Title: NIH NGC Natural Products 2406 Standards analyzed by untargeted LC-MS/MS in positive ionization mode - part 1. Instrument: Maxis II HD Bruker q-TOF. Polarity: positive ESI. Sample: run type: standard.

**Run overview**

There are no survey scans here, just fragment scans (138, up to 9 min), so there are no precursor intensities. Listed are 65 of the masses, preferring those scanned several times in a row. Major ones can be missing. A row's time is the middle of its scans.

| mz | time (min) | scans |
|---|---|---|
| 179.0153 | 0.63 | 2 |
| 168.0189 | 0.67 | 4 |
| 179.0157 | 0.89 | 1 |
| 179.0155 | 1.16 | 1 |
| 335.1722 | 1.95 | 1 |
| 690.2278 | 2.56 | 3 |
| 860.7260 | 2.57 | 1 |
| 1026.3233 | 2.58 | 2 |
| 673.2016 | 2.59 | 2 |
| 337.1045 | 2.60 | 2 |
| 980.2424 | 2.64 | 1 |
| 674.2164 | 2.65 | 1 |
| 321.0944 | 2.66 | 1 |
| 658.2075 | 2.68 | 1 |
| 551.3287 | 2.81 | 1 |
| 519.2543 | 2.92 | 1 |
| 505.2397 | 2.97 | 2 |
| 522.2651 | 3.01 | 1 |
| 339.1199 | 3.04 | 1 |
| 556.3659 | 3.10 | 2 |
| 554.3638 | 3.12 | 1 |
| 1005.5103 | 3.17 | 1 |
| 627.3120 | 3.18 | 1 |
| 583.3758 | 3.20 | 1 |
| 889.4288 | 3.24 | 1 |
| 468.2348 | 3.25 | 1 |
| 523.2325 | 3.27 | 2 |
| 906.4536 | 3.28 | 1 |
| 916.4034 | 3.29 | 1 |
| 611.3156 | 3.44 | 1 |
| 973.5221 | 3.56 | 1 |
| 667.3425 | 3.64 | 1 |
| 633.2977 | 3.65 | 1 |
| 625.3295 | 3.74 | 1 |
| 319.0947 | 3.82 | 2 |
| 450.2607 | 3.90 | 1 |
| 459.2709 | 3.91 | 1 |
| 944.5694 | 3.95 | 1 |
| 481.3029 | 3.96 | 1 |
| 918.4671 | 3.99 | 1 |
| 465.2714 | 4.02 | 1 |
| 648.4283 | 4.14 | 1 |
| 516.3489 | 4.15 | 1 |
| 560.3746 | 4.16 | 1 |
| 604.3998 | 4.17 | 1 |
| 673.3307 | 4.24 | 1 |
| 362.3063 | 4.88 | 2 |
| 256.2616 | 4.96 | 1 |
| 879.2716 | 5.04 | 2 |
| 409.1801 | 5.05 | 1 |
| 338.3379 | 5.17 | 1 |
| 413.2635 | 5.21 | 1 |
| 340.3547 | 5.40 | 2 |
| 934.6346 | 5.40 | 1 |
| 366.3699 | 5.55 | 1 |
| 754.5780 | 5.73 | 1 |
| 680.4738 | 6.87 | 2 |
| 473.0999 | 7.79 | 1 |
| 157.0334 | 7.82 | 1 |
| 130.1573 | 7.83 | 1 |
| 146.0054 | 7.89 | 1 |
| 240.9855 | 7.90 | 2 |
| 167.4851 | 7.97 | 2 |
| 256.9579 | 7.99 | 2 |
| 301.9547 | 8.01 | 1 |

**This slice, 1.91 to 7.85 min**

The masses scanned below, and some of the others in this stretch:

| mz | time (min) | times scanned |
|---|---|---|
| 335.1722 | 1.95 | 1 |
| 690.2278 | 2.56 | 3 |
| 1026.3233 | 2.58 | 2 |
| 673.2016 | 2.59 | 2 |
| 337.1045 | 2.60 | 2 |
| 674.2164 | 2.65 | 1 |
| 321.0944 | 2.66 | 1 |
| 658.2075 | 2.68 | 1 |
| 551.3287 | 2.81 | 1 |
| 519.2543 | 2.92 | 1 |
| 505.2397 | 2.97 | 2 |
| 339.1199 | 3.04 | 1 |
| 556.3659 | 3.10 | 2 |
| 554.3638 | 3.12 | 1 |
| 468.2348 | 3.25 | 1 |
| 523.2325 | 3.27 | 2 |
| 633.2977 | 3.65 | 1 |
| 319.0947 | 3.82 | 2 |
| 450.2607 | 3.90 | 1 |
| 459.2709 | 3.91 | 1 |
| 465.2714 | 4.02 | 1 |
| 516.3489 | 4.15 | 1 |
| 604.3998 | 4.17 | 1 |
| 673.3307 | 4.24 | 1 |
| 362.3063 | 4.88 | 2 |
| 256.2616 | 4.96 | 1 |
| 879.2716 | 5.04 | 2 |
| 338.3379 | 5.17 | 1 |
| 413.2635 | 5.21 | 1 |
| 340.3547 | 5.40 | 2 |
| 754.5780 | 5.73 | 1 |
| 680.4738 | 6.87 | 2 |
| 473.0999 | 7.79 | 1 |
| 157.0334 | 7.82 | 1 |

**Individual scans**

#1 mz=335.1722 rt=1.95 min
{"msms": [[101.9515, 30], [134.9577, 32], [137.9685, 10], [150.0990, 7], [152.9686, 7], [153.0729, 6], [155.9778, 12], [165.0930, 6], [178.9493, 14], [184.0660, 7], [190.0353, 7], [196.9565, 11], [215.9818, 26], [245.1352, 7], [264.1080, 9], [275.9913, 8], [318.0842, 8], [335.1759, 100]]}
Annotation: Ion formula probably C19H24N2NaO2+. This ion alone may not settle the call. Much of the strong signal is not assigned to this ion.

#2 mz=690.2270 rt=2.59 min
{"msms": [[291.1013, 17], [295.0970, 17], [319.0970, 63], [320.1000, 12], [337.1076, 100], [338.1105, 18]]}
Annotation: Tentatively COc1cccc2c1C(=O)c1ccc3c(c1C2=O)C(=O)CC(C)(O)C3 (C20H16O5, [2M+NH4]+). This ion alone may not settle the call.
Fragment ions:
m/z 291.1013 C19H15O3+
m/z 295.0970 C18H15O4+
m/z 319.0970 C20H15O4+
m/z 337.1076 C20H17O5+

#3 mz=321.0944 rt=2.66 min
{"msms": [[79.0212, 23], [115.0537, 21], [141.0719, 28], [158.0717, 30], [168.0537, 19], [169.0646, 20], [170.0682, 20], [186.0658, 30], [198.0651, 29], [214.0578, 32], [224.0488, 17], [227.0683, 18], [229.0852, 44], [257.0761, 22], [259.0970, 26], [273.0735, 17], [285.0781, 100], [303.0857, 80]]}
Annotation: C16H17O7+; most likely C16H16O7 as [M+H]+. No structure assigned.
Fragment ions:
m/z 115.0537 C9H7+
m/z 169.0646 C12H9O+
m/z 227.0683 C14H11O3+
m/z 229.0852 C14H13O3+
m/z 259.0970 C15H15O4+
m/z 273.0735 C15H13O5+
m/z 285.0781 C16H13O5+
m/z 303.0857 C16H15O6+
Structure candidates for C16H16O7 [M+H]+, most likely first:
barceloneic acid A, COc1cc(O)c(Oc2cc(C)cc(O)c2C(=O)O)c(CO)c1, p=34%
none of these, p=66%

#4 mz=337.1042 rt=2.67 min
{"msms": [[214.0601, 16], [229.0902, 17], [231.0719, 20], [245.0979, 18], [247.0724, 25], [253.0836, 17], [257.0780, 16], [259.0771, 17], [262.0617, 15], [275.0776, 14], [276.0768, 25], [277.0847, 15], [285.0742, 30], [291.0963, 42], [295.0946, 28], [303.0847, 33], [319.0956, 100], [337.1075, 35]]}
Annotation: Comes out with scan 2, and the two masses fit one molecule, C20H16O5, as [2M+NH4]+ there and [M+H]+ here. [M+H]+ of C20H16O5; a weak lead is COc1cccc2c1C(=O)c1ccc3c(c1C2=O)C(=O)CC(C)(O)C3 or something close to it. Class: Angucyclines.
Fragment ions:
m/z 245.0979 C18H13O+
m/z 253.0836 C16H13O3+
m/z 257.0780 C15H13O4+
m/z 259.0771 C18H11O2+
m/z 277.0847 C18H13O3+
m/z 285.0742 C16H13O5+
m/z 295.0946 C18H15O4+
m/z 319.0956 C20H15O4+
m/z 337.1075 C20H17O5+ (precursor)
Structure candidates for C20H16O5 [M+H]+, most likely first:
COc1cccc2c1C(=O)c1ccc3c(c1C2=O)C(=O)CC(C)(O)C3, p=45%
Fujianmycin B, COc1cccc2c1C(=O)c1ccc3c(c1C2=O)C(=O)CC(C)C3O, p=4%
none of these, p=51%

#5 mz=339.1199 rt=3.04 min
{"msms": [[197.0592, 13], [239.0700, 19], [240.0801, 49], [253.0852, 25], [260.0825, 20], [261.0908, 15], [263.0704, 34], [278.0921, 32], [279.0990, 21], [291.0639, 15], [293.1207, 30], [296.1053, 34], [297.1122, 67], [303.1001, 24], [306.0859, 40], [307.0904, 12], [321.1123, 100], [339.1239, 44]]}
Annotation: C20H19O5+; most likely C20H18O5 as [M+H]+. No structure assigned.
Fragment ions:
m/z 197.0592 C13H9O2+
m/z 239.0700 C15H11O3+
m/z 253.0852 C16H13O3+
m/z 261.0908 C18H13O2+
m/z 263.0704 C17H11O3+
m/z 279.0990 C18H15O3+
m/z 291.0639 C18H11O4+
m/z 293.1207 C19H17O3+
m/z 297.1122 C18H17O4+
m/z 303.1001 C20H15O3+
m/z 321.1123 C20H17O4+
m/z 339.1239 C20H19O5+ (precursor)

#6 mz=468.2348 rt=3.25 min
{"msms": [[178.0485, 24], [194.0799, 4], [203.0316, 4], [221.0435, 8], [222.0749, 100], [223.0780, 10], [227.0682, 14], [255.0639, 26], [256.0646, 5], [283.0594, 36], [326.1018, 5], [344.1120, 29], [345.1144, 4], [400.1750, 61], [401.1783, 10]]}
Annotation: Ion formula probably C27H34NO6+.
Fragment ions:
m/z 178.0485 C9H8NO3+
m/z 194.0799 C10H12NO3+
m/z 203.0316 C11H7O4+
m/z 221.0435 C11H9O5+
m/z 222.0749 C11H12NO4+
m/z 227.0682 C14H11O3+
m/z 255.0639 C15H11O4+
m/z 283.0594 C16H11O5+
m/z 326.1018 C18H16NO5+
m/z 344.1120 C18H18NO6+
m/z 400.1750 C22H26NO6+

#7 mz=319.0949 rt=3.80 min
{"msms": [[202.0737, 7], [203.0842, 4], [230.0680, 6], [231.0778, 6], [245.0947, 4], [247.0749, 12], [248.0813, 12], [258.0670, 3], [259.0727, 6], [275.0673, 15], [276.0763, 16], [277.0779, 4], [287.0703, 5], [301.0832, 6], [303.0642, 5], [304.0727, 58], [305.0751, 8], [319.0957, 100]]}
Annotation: C20H15O4+; most likely C20H14O4 as [M+H]+. No structure assigned. Class: Angucyclines.
Fragment ions:
m/z 203.0842 C16H11+
m/z 231.0778 C17H11O+
m/z 245.0947 C18H13O+
m/z 247.0749 C17H11O2+
m/z 259.0727 C18H11O2+
m/z 275.0673 C18H11O3+
m/z 287.0703 C19H11O3+
m/z 301.0832 C20H13O3+
m/z 303.0642 C19H11O4+
m/z 319.0957 C20H15O4+ (precursor)

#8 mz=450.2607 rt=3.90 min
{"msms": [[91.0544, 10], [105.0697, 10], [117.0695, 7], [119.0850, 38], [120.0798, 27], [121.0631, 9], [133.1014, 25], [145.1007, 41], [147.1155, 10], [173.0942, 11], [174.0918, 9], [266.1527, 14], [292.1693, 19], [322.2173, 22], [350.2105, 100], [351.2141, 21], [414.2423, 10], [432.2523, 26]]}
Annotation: C28H36NO4+; most likely C28H35NO4 as [M+H]+. No structure assigned.
Fragment ions:
m/z 91.0544 C7H7+
m/z 105.0697 C8H9+
m/z 117.0695 C9H9+
m/z 119.0850 C9H11+
m/z 120.0798 C8H10N+
m/z 121.0631 C8H9O+
m/z 133.1014 C10H13+
m/z 145.1007 C11H13+
m/z 147.1155 C11H15+
m/z 173.0942 C12H13O+
m/z 174.0918 C11H12NO+
m/z 266.1527 C18H20NO+
m/z 292.1693 C20H22NO+
m/z 322.2173 C22H28NO+
m/z 350.2105 C23H28NO2+
m/z 414.2423 C28H32NO2+
m/z 432.2523 C28H34NO3+
Structure candidates for C28H35NO4 [M+H]+, most likely first:
7-deoxy-cytochalasin z7, CC1=CC2C=CCC(C)C(O)C(C)C=CC(=O)OC23C(=O)NC(Cc2ccccc2)C3C1C, p=22%
none of these, p=78%

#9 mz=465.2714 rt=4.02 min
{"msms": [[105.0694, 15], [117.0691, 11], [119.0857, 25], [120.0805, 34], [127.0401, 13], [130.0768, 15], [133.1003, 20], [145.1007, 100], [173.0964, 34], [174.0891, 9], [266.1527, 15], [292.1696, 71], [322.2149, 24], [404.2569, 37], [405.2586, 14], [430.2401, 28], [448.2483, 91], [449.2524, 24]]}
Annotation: Composition C28H37N2O4+; not identified further.
Fragment ions:
m/z 105.0694 C8H9+
m/z 117.0691 C9H9+
m/z 119.0857 C9H11+
m/z 120.0805 C8H10N+
m/z 127.0401 C6H7O3+
m/z 133.1003 C10H13+
m/z 145.1007 C11H13+
m/z 173.0964 C12H13O+
m/z 266.1527 C18H20NO+
m/z 292.1696 C20H22NO+
m/z 322.2149 C22H28NO+
m/z 404.2569 C27H34NO2+
m/z 430.2401 C28H32NO3+
m/z 448.2483 C28H34NO4+
Structure candidates for C28H33NO4 [M+NH4]+, most likely first:
arthriniumnin A, CC1=CCC(=O)OC23C(=O)NC(Cc4ccccc4)C2C(C)C(C)=CC3C=CCC(C)C1=O, p=22%
none of these, p=78%

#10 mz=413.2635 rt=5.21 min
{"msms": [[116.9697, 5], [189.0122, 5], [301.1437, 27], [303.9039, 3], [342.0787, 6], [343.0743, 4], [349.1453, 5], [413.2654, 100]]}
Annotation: [M+Na]+ of C24H38O4; a weak lead is Dioctyl Phthalate, CCCCCCCCOC(=O)c1ccccc1C(=O)OCCCCCCCC or something close to it.

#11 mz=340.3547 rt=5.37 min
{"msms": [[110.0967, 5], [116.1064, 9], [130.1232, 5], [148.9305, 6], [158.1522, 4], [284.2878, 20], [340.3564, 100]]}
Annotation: Ion formula probably C22H46NO+. This scan alone may not settle the call.

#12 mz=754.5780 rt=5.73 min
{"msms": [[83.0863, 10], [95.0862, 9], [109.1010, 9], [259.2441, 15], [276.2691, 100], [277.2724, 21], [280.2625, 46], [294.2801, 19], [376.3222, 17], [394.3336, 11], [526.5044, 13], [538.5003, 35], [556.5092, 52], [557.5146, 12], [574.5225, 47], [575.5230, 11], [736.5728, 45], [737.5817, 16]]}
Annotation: C43H80NO9+; most likely C43H79NO9 as [M+H]+. No structure assigned.
Fragment ions:
m/z 83.0863 C6H11+
m/z 95.0862 C7H11+
m/z 109.1010 C8H13+
m/z 259.2441 C19H31+
m/z 276.2691 C19H34N+
m/z 280.2625 C18H34NO+
m/z 294.2801 C19H36NO+
m/z 376.3222 C24H42NO2+
m/z 394.3336 C24H44NO3+
m/z 526.5044 C36H64NO+
m/z 556.5092 C37H66NO2+
m/z 574.5225 C37H68NO3+
m/z 736.5728 C43H78NO8+

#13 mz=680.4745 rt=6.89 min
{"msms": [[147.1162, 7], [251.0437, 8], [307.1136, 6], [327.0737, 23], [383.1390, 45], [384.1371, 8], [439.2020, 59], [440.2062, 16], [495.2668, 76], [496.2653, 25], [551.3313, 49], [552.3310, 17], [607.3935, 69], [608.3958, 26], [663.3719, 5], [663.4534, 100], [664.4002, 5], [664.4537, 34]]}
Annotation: Composition C42H67NO4P+; not identified further. Class: Organic phosphoric acids and derivatives.
Fragment ions:
m/z 147.1162 C11H15+
m/z 307.1136 C23H15O+
m/z 383.1390 C22H24O4P+
m/z 384.1371 C21H23NO4P+
m/z 439.2020 C26H32O4P+
m/z 495.2668 C30H40O4P+
m/z 496.2653 C29H39NO4P+
m/z 551.3313 C34H48O4P+
m/z 607.3935 C38H56O4P+
m/z 663.4534 C42H64O4P+
m/z 664.4537 C41H63NO4P+

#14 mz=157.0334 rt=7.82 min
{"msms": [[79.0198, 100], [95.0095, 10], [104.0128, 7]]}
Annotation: Composition C4H13O2S2+; not identified further.
Fragment ions:
m/z 79.0198 C2H7OS+

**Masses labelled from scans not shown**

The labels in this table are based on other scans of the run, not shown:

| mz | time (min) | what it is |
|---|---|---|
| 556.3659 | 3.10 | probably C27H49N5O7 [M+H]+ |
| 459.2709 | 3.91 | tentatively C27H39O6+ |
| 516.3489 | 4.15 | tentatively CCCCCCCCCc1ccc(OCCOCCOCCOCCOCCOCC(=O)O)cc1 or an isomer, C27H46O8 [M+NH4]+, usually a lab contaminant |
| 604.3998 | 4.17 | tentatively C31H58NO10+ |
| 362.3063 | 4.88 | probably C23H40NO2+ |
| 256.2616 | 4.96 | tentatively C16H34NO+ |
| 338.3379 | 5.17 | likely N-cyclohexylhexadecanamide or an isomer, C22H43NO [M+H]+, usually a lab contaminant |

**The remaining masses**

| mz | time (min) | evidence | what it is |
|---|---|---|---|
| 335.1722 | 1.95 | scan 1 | tentatively C19H24N2NaO2+ (the spectrum may be mixed) |
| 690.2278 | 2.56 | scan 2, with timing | probably [2M+NH4]+ of the molecule that gives 337.1045 (C20H16O5) |
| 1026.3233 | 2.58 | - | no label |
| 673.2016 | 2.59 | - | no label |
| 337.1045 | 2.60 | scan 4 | tentatively COc1cccc2c1C(=O)c1ccc3c(c1C2=O)C(=O)CC(C)(O)C3 or an isomer, C20H16O5 [M+H]+ |
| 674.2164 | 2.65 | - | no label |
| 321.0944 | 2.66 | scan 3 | probably C16H16O7 [M+H]+ |
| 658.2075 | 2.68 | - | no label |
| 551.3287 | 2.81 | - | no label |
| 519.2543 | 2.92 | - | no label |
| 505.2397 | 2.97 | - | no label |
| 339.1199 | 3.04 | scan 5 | probably C20H18O5 [M+H]+ |
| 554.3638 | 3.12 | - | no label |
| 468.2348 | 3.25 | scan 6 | tentatively C27H34NO6+ |
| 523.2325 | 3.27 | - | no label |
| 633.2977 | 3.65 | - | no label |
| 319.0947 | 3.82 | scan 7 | probably C20H14O4 [M+H]+ |
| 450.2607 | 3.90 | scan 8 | probably C28H35NO4 [M+H]+ |
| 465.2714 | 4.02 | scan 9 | C28H37N2O4+ |
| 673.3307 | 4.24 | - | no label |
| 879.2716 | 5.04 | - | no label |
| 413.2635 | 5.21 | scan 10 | tentatively Dioctyl Phthalate or an isomer, C24H38O4 [M+Na]+, usually a lab contaminant |
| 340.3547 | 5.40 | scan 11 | tentatively C22H46NO+ |
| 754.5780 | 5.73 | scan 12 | probably C43H79NO9 [M+H]+ |
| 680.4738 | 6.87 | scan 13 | C42H67NO4P+ |
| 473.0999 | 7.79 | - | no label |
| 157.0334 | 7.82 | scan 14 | C4H13O2S2+ |

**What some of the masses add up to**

- At 2.60 min, 2 masses probably come from one molecule, tentatively COc1cccc2c1C(=O)c1ccc3c(c1C2=O)C(=O)CC(C)(O)C3 or an isomer (C20H16O5): 337.1045 [M+H]+ and 690.2278 [2M+NH4]+.